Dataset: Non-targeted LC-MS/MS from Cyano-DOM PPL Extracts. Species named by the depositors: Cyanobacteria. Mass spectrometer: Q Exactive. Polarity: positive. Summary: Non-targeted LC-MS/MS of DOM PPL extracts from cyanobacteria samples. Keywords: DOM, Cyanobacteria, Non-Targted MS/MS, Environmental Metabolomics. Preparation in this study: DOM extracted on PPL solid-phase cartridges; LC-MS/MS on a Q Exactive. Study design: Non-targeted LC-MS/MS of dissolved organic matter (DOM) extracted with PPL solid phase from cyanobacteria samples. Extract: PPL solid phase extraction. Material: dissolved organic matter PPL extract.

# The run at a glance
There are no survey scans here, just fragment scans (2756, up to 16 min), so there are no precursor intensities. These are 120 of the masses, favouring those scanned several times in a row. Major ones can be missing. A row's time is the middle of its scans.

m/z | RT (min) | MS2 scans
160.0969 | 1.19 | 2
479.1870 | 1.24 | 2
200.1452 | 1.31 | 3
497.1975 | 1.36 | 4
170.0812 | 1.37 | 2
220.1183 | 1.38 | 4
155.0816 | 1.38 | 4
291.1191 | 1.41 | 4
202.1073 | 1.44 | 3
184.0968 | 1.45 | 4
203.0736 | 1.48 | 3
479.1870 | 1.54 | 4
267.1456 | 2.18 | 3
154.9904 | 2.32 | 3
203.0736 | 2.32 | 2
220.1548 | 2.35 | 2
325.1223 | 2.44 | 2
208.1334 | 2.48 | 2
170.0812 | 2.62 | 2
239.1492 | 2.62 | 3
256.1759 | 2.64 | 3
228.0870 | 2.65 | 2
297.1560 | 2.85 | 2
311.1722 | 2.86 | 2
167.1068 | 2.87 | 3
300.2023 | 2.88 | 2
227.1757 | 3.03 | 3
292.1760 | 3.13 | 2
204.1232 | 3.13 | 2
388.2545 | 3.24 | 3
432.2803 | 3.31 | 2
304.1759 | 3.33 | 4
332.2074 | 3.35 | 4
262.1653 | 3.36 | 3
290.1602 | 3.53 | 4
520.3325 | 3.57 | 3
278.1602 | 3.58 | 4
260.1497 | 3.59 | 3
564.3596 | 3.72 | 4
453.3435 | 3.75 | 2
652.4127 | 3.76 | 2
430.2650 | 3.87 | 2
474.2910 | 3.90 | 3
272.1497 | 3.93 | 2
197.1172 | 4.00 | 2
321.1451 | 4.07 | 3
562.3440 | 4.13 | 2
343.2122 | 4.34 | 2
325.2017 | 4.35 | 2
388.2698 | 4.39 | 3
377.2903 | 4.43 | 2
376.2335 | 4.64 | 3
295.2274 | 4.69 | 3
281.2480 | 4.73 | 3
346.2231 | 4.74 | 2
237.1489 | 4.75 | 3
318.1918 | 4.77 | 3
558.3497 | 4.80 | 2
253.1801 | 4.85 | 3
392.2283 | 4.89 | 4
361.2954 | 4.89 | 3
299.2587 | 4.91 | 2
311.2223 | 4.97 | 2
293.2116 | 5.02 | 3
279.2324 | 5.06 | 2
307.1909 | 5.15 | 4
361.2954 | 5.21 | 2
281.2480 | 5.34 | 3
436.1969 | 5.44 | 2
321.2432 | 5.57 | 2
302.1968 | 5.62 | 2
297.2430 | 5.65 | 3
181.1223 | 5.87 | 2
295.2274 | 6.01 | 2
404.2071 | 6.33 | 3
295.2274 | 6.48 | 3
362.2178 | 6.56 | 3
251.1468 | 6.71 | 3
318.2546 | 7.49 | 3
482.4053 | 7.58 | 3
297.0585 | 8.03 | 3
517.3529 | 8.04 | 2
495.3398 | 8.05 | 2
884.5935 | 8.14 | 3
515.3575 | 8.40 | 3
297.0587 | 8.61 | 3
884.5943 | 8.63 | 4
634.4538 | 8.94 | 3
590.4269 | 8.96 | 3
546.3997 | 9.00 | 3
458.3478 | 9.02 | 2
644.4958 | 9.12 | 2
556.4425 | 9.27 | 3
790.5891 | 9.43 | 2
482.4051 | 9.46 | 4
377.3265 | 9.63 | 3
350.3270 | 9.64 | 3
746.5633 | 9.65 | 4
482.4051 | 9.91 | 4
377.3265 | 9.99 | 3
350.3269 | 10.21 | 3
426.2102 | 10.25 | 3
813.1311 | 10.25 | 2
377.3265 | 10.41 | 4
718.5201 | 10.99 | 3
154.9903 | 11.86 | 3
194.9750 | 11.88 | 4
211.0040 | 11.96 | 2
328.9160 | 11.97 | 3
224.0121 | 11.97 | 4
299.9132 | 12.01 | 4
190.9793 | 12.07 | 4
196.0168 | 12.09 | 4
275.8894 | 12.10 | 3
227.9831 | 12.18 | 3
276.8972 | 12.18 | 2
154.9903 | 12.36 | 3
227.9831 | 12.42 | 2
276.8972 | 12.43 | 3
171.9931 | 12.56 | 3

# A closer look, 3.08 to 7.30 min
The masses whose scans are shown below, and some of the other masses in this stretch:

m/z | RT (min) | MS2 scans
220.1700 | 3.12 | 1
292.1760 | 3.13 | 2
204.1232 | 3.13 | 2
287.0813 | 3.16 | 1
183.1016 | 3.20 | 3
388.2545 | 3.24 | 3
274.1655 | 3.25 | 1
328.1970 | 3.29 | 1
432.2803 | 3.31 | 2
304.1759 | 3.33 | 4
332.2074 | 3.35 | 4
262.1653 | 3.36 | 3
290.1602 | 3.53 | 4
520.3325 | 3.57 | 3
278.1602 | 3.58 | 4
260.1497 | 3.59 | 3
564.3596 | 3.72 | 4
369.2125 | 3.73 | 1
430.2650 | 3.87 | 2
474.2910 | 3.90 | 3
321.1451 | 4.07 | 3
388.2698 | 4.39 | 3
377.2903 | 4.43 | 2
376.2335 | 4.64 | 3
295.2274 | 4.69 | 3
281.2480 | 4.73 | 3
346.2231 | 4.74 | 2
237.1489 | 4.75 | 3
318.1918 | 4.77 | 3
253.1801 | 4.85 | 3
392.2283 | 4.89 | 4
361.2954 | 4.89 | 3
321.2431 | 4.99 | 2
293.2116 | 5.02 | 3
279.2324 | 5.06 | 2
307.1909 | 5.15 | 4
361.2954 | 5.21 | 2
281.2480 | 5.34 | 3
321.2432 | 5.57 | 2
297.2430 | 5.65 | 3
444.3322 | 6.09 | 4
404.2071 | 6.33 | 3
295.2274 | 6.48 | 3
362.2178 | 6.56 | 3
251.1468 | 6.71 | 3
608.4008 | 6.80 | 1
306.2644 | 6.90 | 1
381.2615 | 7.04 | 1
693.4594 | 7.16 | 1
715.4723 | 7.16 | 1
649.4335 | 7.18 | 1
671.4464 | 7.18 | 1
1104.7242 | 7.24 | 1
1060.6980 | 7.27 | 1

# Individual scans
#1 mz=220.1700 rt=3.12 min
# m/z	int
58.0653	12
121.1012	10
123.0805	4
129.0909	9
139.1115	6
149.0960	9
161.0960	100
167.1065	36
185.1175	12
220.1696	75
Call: Tentative composition C14H22NO+.
Assigned peaks: 58.0653 C3H8N+; 121.1012 C9H13+ (loss of C5H9NO); 123.0805 C8H11O+ (loss of C6H11N); 139.1115 C9H15O+ (loss of C5H7N); 149.0960 C10H13O+ (loss of C4H9N); 161.0960 C11H13O+ (loss of C3H9N); 220.1696 C14H22NO+ (precursor)

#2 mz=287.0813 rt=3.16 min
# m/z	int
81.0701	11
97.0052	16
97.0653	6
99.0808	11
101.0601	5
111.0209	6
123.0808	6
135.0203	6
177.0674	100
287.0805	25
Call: Tentatively CCC1(COP(C)(=O)OC)COP(C)(=O)OC1 or a related isomer (C9H20O6P2, [M+H]+).
Assigned peaks: 81.0701 C6H9+; 97.0052 CH6O3P+; 97.0653 C6H9O+; 99.0808 C6H11O+; 101.0601 C5H9O2+; 111.0209 C2H8O3P+; 123.0808 C8H11O+; 135.0203 C4H8O3P+; 177.0674 C7H14O3P+; 287.0805 C9H21O6P2+ (precursor)
Ranked candidates for C9H20O6P2 [M+H]+: CCC1(COP(C)(=O)OC)COP(C)(=O)OC1: 38%; COP1(=O)OC(C)(P(=O)(OC)OC)CC1(C)C: 6%; something else: 56%

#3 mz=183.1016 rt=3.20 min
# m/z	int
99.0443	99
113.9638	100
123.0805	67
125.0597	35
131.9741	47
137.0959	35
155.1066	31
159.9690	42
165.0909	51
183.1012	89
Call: C10H15O3+; most likely C10H14O3 as [M+H]+. No structure assigned.
Assigned peaks: 99.0443 C5H7O2+ (loss of C5H8O); 123.0805 C8H11O+ (loss of C2H4O2); 125.0597 C7H9O2+ (loss of C3H6O); 137.0959 C9H13O+ (loss of CH2O2); 155.1066 C9H15O2+ (loss of CO); 165.0909 C10H13O2+ (loss of H2O); 183.1012 C10H15O3+ (precursor)

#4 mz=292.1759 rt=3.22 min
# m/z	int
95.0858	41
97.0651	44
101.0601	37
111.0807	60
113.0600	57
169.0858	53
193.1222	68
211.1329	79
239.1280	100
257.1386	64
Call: C13H26NO6+; most likely C13H22O6 as [M+NH4]+. No structure assigned.
Assigned peaks: 95.0858 C7H11+; 97.0651 C6H9O+; 101.0601 C5H9O2+; 111.0807 C7H11O+; 113.0600 C6H9O2+; 193.1222 C12H17O2+; 211.1329 C12H19O3+; 239.1280 C13H19O4+ (loss of 2 H2O + NH3); 257.1386 C13H21O5+ (loss of H2O + NH3)

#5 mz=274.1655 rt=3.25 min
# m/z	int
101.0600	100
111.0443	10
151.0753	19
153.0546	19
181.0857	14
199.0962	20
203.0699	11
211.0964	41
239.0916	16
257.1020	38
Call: Tentative composition C13H24NO5+.
Assigned peaks: 101.0600 C5H9O2+; 111.0443 C6H7O2+; 181.0857 C10H13O3+; 199.0962 C10H15O4+ (loss of C3H9NO); 211.0964 C11H15O4+

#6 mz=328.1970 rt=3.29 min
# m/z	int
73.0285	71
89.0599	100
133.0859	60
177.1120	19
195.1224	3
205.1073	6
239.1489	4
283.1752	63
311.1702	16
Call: [M+NH4]+ of C13H26O8, probably O=COCCOCCOCCOCCOCCOCCO. Likely class: Carboxylic acids and derivatives.
Assigned peaks: 73.0285 C3H5O2+; 89.0599 C4H9O2+ (*CCOCCO); 177.1120 C8H17O4+ (*CCOCCOCCOCCO); 239.1489 C10H23O6+ (loss of C3H7NO2); 283.1752 C12H27O7+ (loss of CH3NO); 311.1702 C13H27O8+ (loss of NH3)
Ranked candidates for C13H26O8 [M+NH4]+: O=COCCOCCOCCOCCOCCOCCO: 75%; something else: 25%

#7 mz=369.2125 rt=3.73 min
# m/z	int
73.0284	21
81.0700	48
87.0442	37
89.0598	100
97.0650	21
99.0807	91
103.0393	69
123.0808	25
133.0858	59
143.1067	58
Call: C16H33O9+; most likely C16H32O9 as [M+H]+. No structure assigned. A better scan would help confirm this.
Assigned peaks: 73.0284 C3H5O2+; 81.0700 C6H9+; 87.0442 C4H7O2+; 89.0598 C4H9O2+; 97.0650 C6H9O+; 99.0807 C6H11O+; 103.0393 C4H7O3+; 123.0808 C8H11O+; 143.1067 C8H15O2+

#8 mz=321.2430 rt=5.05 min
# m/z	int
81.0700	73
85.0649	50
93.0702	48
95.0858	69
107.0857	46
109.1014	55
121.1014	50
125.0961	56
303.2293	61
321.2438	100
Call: C20H33O3+; most likely C20H32O3 as [M+H]+. No structure assigned.
Assigned peaks: 81.0700 C6H9+; 85.0649 C5H9O+; 93.0702 C7H9+; 95.0858 C7H11+; 107.0857 C8H11+; 109.1014 C8H13+; 121.1014 C9H13+; 125.0961 C8H13O+; 321.2438 C20H33O3+ (precursor)

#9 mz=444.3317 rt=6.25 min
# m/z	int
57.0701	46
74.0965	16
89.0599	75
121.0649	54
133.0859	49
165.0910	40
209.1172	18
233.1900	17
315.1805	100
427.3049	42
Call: [M+NH4]+ of C24H42O6, probably CC(C)(C)CC(C)(C)c1ccc(OCCOCCOCCOCCOCCO)cc1. Likely class: Benzene and substituted derivatives.
Assigned peaks: 57.0701 C4H9+ (*C(C)(C)C); 121.0649 C8H9O+; 165.0910 C10H13O2+; 209.1172 C12H17O3+; 233.1900 C16H25O+ (*CCOc1ccc(C(C)(C)CC(C)(C)C)cc1); 315.1805 C16H27O6+ (*c1ccc(OCCOCCOCCOCCOCCO)cc1); 427.3049 C24H43O6+ (loss of NH3)
Ranked candidates for C24H42O6 [M+NH4]+: CC(C)(C)CC(C)(C)c1ccc(OCCOCCOCCOCCOCCO)cc1: 77%; something else: 23%

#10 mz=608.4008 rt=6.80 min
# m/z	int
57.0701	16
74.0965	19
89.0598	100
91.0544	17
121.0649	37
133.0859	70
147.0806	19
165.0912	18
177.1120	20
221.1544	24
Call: Tentatively CCCCc1ccc(OCCOCCOCCOCCOCCOCCOCCOCCOCCOCCO)cc1 or a related isomer (C30H54O11, [M+NH4]+). Likely class: Benzene and substituted derivatives.
Assigned peaks: 57.0701 C4H9+; 89.0598 C4H9O2+; 91.0544 C7H7+; 121.0649 C8H9O+; 147.0806 C10H11O+; 165.0912 C10H13O2+; 177.1120 C8H17O4+; 221.1544 C14H21O2+
Ranked candidates for C30H54O11 [M+NH4]+: CCCCc1ccc(OCCOCCOCCOCCOCCOCCOCCOCCOCCOCCO)cc1: 24%; CC(C)(C)c1ccc(OCCOCCOCCOCCOCCOCCOCCOCCOCCOCCO)cc1 (in silico): 9%; something else: 67%

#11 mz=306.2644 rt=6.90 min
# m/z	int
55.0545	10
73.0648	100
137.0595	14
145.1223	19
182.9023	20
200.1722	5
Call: Tentative composition C16H36NO4+.
Assigned peaks: 55.0545 C4H7+; 73.0648 C4H9O+; 145.1223 C8H17O2+
Ranked candidates for C16H32O4 [M+NH4]+: 1,6,11,16-tetraoxacycloicosane, C1CCOCCCCOCCCCOCCCCOC1: 18%; something else: 82%

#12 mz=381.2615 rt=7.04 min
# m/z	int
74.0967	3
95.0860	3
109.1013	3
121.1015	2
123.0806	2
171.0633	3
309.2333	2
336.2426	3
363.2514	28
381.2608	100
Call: Tentative composition C20H38NaO5+.
Assigned peaks: 95.0860 C7H11+; 109.1013 C8H13+; 121.1015 C9H13+; 123.0806 C8H11O+; 171.0633 C6H12NaO4+; 363.2514 C20H36NaO4+ (loss of H2O); 381.2608 C20H38NaO5+ (precursor)

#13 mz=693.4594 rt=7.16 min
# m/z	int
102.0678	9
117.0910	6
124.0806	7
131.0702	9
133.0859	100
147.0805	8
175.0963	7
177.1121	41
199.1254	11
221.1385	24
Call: Fragments with one fitting formula: 131.0702 C6H11O3+, 117.0910 C6H13O2+. Formula: undetermined. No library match.

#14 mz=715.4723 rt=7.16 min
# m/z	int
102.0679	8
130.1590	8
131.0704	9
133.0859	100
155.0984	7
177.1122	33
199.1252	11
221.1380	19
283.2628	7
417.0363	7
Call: Fragments with one fitting formula: 131.0704 C6H11O3+, 130.1590 C8H20N+. Formula: undetermined. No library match.

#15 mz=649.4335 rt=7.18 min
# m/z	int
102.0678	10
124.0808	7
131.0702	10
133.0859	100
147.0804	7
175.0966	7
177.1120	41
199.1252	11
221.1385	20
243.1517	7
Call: Fragments with one fitting formula: 131.0702 C6H11O3+. Formula: undetermined. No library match.

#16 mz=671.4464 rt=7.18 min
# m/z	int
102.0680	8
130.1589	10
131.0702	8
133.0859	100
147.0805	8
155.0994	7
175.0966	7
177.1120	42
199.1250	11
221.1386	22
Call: Fragments with one fitting formula: 131.0702 C6H11O3+, 130.1589 C8H20N+. Formula: undetermined. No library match.

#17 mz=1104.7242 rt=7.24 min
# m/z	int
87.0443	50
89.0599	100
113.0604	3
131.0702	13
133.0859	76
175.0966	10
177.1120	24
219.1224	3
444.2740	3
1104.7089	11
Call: Tentatively CC(C)(C)CC(C)(C)c1ccc(OCCOCCOCCOCCOCCOCCOCCOCCOCCOCCOCCOCCOCCOCCOCCOCCOCCOCCOCCOCCO)cc1 or a related isomer (C54H102O21, [M+NH4]+).
Assigned peaks: 87.0443 C4H7O2+; 89.0599 C4H9O2+; 131.0702 C6H11O3+; 175.0966 C8H15O4+; 177.1120 C8H17O4+
Ranked candidates for C54H102O21 [M+NH4]+: CC(C)(C)CC(C)(C)c1ccc(OCCOCCOCCOCCOCCOCCOCCOCCOCCOCCOCCOCCOCCOCCOCCOCCOCCOCCOCCOCCO)cc1: 32%; CCCCCCCCc1ccc(OCCOCCOCCOCCOCCOCCOCCOCCOCCOCCOCCOCCOCCOCCOCCOCCOCCOCCOCCOCCO)cc1: 6%; something else: 62%

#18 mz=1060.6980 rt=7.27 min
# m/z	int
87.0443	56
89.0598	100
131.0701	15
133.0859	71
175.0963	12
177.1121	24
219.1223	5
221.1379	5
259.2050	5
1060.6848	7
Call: Tentatively CC(C)(C)CC(C)(C)c1ccc(OCCOCCOCCOCCOCCOCCOCCOCCOCCOCCOCCOCCOCCOCCOCCOCCOCCOCCOCCO)cc1 or a related isomer (C52H98O20, [M+NH4]+).
Assigned peaks: 87.0443 C4H7O2+; 89.0598 C4H9O2+; 131.0701 C6H11O3+; 175.0963 C8H15O4+; 177.1121 C8H17O4+; 219.1223 C10H19O5+; 221.1379 C10H21O5+; 259.2050 C18H27O+
Ranked candidates for C52H98O20 [M+NH4]+: CC(C)(C)CC(C)(C)c1ccc(OCCOCCOCCOCCOCCOCCOCCOCCOCCOCCOCCOCCOCCOCCOCCOCCOCCOCCOCCO)cc1: 32%; CCCCCCCCc1ccc(OCCOCCOCCOCCOCCOCCOCCOCCOCCOCCOCCOCCOCCOCCOCCOCCOCCOCCOCCO)cc1: 11%; something else: 57%

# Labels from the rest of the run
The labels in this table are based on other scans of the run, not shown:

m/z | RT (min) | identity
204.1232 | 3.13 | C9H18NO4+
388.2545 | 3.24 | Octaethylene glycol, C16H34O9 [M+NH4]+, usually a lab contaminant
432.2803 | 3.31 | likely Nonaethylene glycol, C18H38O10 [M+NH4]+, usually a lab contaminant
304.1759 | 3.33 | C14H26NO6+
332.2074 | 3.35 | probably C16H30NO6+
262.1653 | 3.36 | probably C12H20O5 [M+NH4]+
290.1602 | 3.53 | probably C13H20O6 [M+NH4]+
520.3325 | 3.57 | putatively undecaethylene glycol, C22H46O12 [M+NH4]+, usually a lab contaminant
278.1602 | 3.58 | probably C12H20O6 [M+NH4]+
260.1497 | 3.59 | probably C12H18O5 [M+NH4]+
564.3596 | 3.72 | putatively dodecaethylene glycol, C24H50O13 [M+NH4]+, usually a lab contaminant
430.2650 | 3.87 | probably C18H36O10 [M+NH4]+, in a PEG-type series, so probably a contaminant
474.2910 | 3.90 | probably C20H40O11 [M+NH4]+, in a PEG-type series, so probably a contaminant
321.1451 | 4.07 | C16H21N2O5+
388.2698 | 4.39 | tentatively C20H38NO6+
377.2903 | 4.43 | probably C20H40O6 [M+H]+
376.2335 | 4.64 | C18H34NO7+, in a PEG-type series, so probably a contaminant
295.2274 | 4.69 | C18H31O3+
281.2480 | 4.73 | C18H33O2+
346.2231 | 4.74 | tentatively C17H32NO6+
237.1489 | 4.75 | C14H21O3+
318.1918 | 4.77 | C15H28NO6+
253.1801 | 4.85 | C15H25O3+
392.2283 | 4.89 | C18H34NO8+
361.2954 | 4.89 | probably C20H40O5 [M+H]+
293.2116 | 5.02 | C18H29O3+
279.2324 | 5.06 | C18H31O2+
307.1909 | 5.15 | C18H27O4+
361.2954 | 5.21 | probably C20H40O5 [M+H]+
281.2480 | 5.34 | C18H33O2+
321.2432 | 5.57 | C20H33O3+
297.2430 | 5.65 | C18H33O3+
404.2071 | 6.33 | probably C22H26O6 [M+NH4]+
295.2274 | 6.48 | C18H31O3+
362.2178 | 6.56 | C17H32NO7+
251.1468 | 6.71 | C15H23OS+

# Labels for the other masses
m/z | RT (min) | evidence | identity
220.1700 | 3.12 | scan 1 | tentatively C14H22NO+
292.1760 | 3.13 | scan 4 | probably C13H22O6 [M+NH4]+
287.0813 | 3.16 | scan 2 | tentatively CCC1(COP(C)(=O)OC)COP(C)(=O)OC1 or an isomer, C9H20O6P2 [M+H]+, usually a lab contaminant
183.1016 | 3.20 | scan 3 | probably C10H14O3 [M+H]+
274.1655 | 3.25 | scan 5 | tentatively C13H24NO5+
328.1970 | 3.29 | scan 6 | likely O=COCCOCCOCCOCCOCCOCCO, C13H26O8 [M+NH4]+, usually a lab contaminant
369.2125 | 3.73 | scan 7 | probably C16H32O9 [M+H]+
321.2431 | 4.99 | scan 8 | probably C20H32O3 [M+H]+
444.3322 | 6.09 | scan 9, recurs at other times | likely CC(C)(C)CC(C)(C)c1ccc(OCCOCCOCCOCCOCCO)cc1, C24H42O6 [M+NH4]+, usually a lab contaminant (perhaps background, or a peak's tail)
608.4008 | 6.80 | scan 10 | tentatively CCCCc1ccc(OCCOCCOCCOCCOCCOCCOCCOCCOCCOCCO)cc1 or an isomer, C30H54O11 [M+NH4]+, usually a lab contaminant
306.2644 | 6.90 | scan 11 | tentatively C16H36NO4+
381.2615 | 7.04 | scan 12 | tentatively C20H38NaO5+
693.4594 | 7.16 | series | likely a PEG-type polymer or detergent, one of a series 44.026 Da apart in neutral mass
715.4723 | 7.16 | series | likely a PEG-type polymer or detergent, one of a series 44.026 Da apart in neutral mass
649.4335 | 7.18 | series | likely a PEG-type polymer or detergent, one of a series 44.026 Da apart in neutral mass
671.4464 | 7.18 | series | likely a PEG-type polymer or detergent, one of a series 44.026 Da apart in neutral mass
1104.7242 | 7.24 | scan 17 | tentatively CC(C)(C)CC(C)(C)c1ccc(OCCOCCOCCOCCOCCOCCOCCOCCOCCOCCOCCOCCOCCOCCOCCOCCOCCOCCOCCOCCO)cc1 or an isomer, C54H102O21 [M+NH4]+, usually a lab contaminant
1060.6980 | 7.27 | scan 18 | tentatively CC(C)(C)CC(C)(C)c1ccc(OCCOCCOCCOCCOCCOCCOCCOCCOCCOCCOCCOCCOCCOCCOCCOCCOCCOCCOCCO)cc1 or an isomer, C52H98O20 [M+NH4]+, usually a lab contaminant